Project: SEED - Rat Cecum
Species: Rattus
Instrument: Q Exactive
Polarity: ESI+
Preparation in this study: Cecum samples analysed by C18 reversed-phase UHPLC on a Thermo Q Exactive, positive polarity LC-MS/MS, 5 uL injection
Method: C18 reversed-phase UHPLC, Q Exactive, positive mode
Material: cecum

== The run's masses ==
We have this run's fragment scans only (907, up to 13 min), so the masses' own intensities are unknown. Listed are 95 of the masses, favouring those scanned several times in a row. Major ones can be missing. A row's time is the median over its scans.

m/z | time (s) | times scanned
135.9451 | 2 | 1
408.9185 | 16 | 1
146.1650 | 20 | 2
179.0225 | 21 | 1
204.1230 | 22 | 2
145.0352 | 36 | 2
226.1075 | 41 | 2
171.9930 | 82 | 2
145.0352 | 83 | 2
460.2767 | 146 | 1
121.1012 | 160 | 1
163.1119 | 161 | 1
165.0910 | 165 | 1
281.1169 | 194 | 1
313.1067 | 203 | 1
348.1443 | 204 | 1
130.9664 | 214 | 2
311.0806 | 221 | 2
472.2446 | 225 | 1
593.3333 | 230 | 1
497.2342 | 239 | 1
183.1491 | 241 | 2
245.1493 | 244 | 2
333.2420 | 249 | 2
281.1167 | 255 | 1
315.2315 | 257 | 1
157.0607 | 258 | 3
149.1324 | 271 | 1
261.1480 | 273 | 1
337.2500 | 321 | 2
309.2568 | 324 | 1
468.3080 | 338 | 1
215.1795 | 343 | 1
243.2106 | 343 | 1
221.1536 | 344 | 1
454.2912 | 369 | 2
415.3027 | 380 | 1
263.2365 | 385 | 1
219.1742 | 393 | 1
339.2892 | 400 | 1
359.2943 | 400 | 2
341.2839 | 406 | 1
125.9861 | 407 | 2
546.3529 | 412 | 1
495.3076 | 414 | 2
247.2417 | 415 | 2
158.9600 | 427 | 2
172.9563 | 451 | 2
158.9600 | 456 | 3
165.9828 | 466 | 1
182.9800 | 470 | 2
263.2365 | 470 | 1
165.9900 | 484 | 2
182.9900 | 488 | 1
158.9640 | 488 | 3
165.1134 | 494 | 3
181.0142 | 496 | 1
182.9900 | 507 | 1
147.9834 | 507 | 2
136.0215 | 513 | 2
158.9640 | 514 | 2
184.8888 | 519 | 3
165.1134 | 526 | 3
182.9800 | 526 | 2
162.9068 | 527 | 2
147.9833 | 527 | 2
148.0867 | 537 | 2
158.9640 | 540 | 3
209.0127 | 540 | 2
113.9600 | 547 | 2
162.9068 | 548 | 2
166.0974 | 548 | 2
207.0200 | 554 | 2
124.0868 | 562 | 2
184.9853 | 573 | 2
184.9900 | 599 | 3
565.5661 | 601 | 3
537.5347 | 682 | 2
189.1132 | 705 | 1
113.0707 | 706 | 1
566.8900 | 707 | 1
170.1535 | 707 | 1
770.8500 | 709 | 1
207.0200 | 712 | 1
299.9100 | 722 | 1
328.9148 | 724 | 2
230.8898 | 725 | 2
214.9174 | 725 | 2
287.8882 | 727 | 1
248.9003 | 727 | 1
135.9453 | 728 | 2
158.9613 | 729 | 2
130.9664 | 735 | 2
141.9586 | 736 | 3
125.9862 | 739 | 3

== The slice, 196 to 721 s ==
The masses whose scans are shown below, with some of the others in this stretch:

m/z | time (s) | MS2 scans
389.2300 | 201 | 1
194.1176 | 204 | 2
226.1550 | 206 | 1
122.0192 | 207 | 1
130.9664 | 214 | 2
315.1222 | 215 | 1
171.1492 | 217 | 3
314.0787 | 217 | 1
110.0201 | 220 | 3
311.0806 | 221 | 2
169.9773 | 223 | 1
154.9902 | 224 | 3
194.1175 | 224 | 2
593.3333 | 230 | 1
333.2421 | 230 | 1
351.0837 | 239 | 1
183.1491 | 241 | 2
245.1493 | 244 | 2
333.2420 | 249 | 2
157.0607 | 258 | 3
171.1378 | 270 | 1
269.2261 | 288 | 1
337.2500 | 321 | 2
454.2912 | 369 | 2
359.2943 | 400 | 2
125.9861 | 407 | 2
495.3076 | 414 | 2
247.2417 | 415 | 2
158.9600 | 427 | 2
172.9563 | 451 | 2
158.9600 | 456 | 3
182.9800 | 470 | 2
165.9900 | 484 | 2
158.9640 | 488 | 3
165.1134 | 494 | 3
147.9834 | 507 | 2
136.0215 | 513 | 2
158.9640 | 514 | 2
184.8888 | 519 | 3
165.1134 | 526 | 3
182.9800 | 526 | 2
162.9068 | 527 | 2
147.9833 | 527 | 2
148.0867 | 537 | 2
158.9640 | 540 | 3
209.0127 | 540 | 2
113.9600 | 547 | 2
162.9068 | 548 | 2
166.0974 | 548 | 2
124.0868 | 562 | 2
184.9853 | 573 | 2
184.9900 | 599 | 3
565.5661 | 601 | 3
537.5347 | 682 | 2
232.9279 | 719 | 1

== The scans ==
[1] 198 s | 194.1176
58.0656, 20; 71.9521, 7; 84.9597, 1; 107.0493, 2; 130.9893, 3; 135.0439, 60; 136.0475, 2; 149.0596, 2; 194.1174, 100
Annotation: Tentatively (4-carboxyphenyl)methyl-trimethylazanium, C[N+](C)(C)Cc1ccc(C(=O)O)cc1 (C11H16NO2, [M]+).
Structure candidates for C11H16NO2 [M]+, most likely first:
- (4-carboxyphenyl)methyl-trimethylazanium, C[N+](C)(C)Cc1ccc(C(=O)O)cc1 (0.57)
- (3-carboxyphenyl)methyl-trimethylazanium, C[N+](C)(C)Cc1cccc(C(=O)O)c1 (0.06)
- something else (0.37)
Peak formulas, by exact mass:
- 58.0656 = C3H8N+
- 135.0439 = C8H7O2+ (loss of C3H9N)
- 194.1174 = precursor

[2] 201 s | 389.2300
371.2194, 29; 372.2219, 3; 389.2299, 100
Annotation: Tentatively Arbaprostil, CCCCCC(C)(O)C=CC1C(O)CC(=O)C1CC=CCCCC(=O)O (C21H34O5, [M+Na]+).
Structure candidates for C21H34O5 [M+Na]+, most likely first:
- Arbaprostil, CCCCCC(C)(O)C=CC1C(O)CC(=O)C1CC=CCCCC(=O)O (0.65)
- Prostaglandin E2 methyl ester, CCCCCC(O)C=CC1C(O)CC(=O)C1CC=CCCCC(=O)OC (0.04)
- CCCCCC(O)C=CC1C(CCCCCCC(=O)O)=C(C=O)CC1O (0.03)
- something else (0.28)
Peak formulas, by exact mass:
- 371.2194 = C21H32NaO4+ (loss of H2O)
- 389.2299 = precursor

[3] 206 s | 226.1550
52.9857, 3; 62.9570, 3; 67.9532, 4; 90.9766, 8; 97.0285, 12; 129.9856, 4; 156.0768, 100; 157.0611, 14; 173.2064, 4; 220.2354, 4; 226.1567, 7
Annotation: Small ions: 156.0768 C6H10N3O2+, 97.0285 C5H5O2+. Formula candidates: C11H20N3O2+ 0.19.

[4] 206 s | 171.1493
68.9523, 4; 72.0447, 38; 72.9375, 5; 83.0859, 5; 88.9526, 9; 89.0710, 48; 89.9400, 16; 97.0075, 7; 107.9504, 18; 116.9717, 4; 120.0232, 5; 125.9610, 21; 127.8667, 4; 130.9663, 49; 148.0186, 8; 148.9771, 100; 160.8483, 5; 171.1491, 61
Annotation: Tentative composition C9H19N2O+. Some main peaks are unassigned, so the spectrum may be mixed.

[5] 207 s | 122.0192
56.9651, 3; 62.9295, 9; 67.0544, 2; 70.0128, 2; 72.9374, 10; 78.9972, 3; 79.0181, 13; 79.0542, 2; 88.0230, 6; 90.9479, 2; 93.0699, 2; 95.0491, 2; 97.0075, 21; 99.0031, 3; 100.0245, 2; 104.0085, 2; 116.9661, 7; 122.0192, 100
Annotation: Unknown.

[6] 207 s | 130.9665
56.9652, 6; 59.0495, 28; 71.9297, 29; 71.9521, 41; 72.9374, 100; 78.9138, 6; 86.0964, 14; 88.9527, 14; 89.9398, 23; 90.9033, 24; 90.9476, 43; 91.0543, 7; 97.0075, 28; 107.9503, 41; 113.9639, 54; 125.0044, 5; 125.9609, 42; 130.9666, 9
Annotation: Likely inorganic or metal-containing ion.

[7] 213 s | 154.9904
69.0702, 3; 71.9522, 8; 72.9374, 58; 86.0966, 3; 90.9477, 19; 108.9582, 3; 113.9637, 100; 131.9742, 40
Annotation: Likely inorganic or metal-containing ion.

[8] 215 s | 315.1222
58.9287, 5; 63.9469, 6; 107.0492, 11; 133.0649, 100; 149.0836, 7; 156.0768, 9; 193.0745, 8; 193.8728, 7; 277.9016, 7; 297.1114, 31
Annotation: [M+H]+ of C18H18O5; a weak lead is 4'-Hydroxyenterolactone, O=C1OCC(Cc2ccc(O)c(O)c2)C1Cc1cccc(O)c1 or something close to it.
Peak formulas, by exact mass:
- 107.0492 = C7H7O+
- 133.0649 = C9H9O+
- 297.1114 = C18H17O4+ (loss of H2O)

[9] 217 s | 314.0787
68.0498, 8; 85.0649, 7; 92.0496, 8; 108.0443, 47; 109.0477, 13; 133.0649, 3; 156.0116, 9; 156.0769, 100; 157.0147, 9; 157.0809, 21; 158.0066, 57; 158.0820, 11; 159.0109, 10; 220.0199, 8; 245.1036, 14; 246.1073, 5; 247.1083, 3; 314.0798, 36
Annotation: Small ions: 156.0769 C6H10N3O2+, 108.0443 C6H6NO+, 92.0496 C6H6N+, 85.0649 C5H9O+, 68.0498 C4H6N+.

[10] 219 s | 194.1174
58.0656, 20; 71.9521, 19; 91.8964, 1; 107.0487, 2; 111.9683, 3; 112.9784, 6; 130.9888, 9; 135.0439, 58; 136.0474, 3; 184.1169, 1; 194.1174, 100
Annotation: Likely formula C11H16NO2 ([M]+, ion C11H16NO2+).
Structure candidates for C11H16NO2 [M]+, most likely first:
- (4-carboxyphenyl)methyl-trimethylazanium, C[N+](C)(C)Cc1ccc(C(=O)O)cc1 (0.48)
- (3-carboxyphenyl)methyl-trimethylazanium, C[N+](C)(C)Cc1cccc(C(=O)O)c1 (0.03)
- something else (0.49)
Peak formulas, by exact mass:
- 58.0656 = C3H8N+
- 135.0439 = C8H7O2+ (loss of C3H9N)
- 194.1174 = precursor

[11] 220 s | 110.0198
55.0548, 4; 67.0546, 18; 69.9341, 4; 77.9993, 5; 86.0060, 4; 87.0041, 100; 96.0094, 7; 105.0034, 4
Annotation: Likely inorganic or metal-containing ion. This scan alone may not settle the call.

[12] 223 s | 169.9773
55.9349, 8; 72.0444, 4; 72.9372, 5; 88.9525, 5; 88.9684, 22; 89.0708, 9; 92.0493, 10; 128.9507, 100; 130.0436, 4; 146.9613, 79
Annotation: Likely inorganic or metal-containing ion.

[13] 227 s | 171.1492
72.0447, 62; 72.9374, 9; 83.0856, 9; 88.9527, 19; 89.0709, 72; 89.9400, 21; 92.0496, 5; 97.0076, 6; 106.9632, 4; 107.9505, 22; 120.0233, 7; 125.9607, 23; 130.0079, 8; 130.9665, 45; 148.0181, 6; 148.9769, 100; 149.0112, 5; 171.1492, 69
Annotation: Tentative composition C9H19N2O+.

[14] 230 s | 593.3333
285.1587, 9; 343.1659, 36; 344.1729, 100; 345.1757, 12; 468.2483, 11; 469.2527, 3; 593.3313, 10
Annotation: Likely formula C33H44N4O6 ([M+H]+, ion C33H45N4O6+). Class: Tetrapyrroles and derivatives.
Structure candidates for C33H44N4O6 [M+H]+, most likely first:
- CCC1=C(C)C(Cc2[nH]c(C=C3N=C(CC4NC(=O)C(C)C4CC)C(C)=C3CCC(=O)O)c(CCC(=O)O)c2C)NC1=O (in silico) (0.16)
- something else (0.84)
Peak formulas, by exact mass:
- 285.1587 = C17H21N2O2+
- 343.1659 = C19H23N2O4+
- 344.1729 = C19H24N2O4+•
- 468.2483 = C26H34N3O5+
- 593.3313 = precursor

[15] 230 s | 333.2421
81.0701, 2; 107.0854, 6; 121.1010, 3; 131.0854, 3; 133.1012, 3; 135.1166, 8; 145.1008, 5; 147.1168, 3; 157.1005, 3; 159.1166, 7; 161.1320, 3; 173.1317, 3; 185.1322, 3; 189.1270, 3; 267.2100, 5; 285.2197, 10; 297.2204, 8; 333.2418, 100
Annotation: Composition C21H33O3+; not identified further. Class: Steroids and steroid derivatives.
Peak formulas, by exact mass:
- 81.0701 = C6H9+
- 107.0854 = C8H11+
- 121.1010 = C9H13+
- 131.0854 = C10H11+
- 133.1012 = C10H13+
- 135.1166 = C10H15+
- 145.1008 = C11H13+
- 147.1168 = C11H15+
- 157.1005 = C12H13+
- 159.1166 = C12H15+
- 161.1320 = C12H17+
- 173.1317 = C13H17+
- 185.1322 = C14H17+
- 189.1270 = C13H17O+
- 267.2100 = C20H27+
- 297.2204 = C21H29O+ (loss of 2 H2O)
- 333.2418 = precursor

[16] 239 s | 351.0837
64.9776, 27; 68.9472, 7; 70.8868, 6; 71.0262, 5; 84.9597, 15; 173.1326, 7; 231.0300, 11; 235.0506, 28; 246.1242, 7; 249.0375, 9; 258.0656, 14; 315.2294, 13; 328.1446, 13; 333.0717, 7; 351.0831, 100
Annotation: Tentative composition C18H16NaO6+.

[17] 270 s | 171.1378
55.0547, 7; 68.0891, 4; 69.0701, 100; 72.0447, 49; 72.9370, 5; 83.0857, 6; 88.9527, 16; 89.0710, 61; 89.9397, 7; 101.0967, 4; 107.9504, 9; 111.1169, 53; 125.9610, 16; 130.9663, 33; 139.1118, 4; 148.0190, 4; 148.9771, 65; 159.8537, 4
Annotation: Composition C10H19O2+; not identified further.

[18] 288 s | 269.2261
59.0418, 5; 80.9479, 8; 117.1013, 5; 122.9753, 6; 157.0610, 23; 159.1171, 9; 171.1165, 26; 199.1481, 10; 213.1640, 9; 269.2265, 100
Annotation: Tentative composition C20H29+.
Peak formulas, by exact mass:
- 159.1171 = C12H15+
- 171.1165 = C13H15+ (loss of C7H14)
- 199.1481 = C15H19+ (loss of C5H10)
- 213.1640 = C16H21+ (loss of C4H8)
- 269.2265 = precursor

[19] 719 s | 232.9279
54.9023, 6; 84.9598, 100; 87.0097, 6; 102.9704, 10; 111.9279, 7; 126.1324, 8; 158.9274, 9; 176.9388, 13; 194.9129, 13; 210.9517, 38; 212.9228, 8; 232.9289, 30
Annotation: Likely inorganic or metal-containing ion.

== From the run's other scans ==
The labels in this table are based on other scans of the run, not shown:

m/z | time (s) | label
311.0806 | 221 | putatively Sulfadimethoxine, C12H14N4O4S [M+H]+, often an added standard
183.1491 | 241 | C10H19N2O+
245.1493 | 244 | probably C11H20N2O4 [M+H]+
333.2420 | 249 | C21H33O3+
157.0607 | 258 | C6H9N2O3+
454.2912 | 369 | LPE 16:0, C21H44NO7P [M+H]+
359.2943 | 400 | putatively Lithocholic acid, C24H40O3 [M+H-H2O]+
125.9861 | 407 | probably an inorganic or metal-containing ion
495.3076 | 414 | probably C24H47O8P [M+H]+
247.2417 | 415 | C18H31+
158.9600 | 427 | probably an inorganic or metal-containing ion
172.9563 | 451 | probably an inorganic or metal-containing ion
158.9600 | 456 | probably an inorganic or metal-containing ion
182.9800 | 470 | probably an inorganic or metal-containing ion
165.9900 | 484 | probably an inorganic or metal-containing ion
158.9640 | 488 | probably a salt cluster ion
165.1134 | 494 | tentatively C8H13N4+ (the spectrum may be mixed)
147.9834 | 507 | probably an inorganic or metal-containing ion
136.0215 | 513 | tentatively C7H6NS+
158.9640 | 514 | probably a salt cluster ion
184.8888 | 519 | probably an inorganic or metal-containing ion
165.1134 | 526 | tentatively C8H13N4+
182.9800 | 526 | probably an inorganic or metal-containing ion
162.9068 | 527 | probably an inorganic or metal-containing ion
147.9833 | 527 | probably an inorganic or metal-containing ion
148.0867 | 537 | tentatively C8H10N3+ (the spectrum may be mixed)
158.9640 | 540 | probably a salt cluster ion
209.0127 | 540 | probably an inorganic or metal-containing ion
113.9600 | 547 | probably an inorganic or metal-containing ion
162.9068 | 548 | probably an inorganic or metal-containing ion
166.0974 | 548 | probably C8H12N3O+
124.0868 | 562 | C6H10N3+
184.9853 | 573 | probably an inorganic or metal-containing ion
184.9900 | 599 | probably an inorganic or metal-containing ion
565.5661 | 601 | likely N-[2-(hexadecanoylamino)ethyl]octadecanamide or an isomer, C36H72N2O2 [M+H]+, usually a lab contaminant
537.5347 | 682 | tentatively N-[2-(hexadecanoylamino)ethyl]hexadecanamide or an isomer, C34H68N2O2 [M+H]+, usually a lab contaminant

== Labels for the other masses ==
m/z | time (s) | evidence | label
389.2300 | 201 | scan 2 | tentatively Arbaprostil, C21H34O5 [M+Na]+
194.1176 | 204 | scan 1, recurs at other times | tentatively (4-carboxyphenyl)methyl-trimethylazanium, C11H16NO2 [M]+, usually a lab contaminant (perhaps background, or a peak's tail)
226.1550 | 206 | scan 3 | unlabelled
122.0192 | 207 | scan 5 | unlabelled
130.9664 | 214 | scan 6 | probably an inorganic or metal-containing ion
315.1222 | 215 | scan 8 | tentatively 4'-Hydroxyenterolactone or an isomer, C18H18O5 [M+H]+
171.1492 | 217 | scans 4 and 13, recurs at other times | tentatively C9H19N2O+ (the spectrum may be mixed) (perhaps background, or a peak's tail)
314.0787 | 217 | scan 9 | unlabelled
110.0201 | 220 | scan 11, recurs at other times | probably an inorganic or metal-containing ion (perhaps background, or a peak's tail)
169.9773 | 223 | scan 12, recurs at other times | probably an inorganic or metal-containing ion (perhaps background, or a peak's tail)
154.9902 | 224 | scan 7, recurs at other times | probably an inorganic or metal-containing ion (perhaps background, or a peak's tail)
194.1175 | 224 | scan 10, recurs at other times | probably C11H16NO2 [M]+ (perhaps background, or a peak's tail)
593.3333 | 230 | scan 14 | probably C33H44N4O6 [M+H]+
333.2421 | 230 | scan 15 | C21H33O3+
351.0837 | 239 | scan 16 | tentatively C18H16NaO6+
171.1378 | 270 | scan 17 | probably C10H19O2+
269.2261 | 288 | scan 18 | tentatively C20H29+
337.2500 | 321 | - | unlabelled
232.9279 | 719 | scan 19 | probably an inorganic or metal-containing ion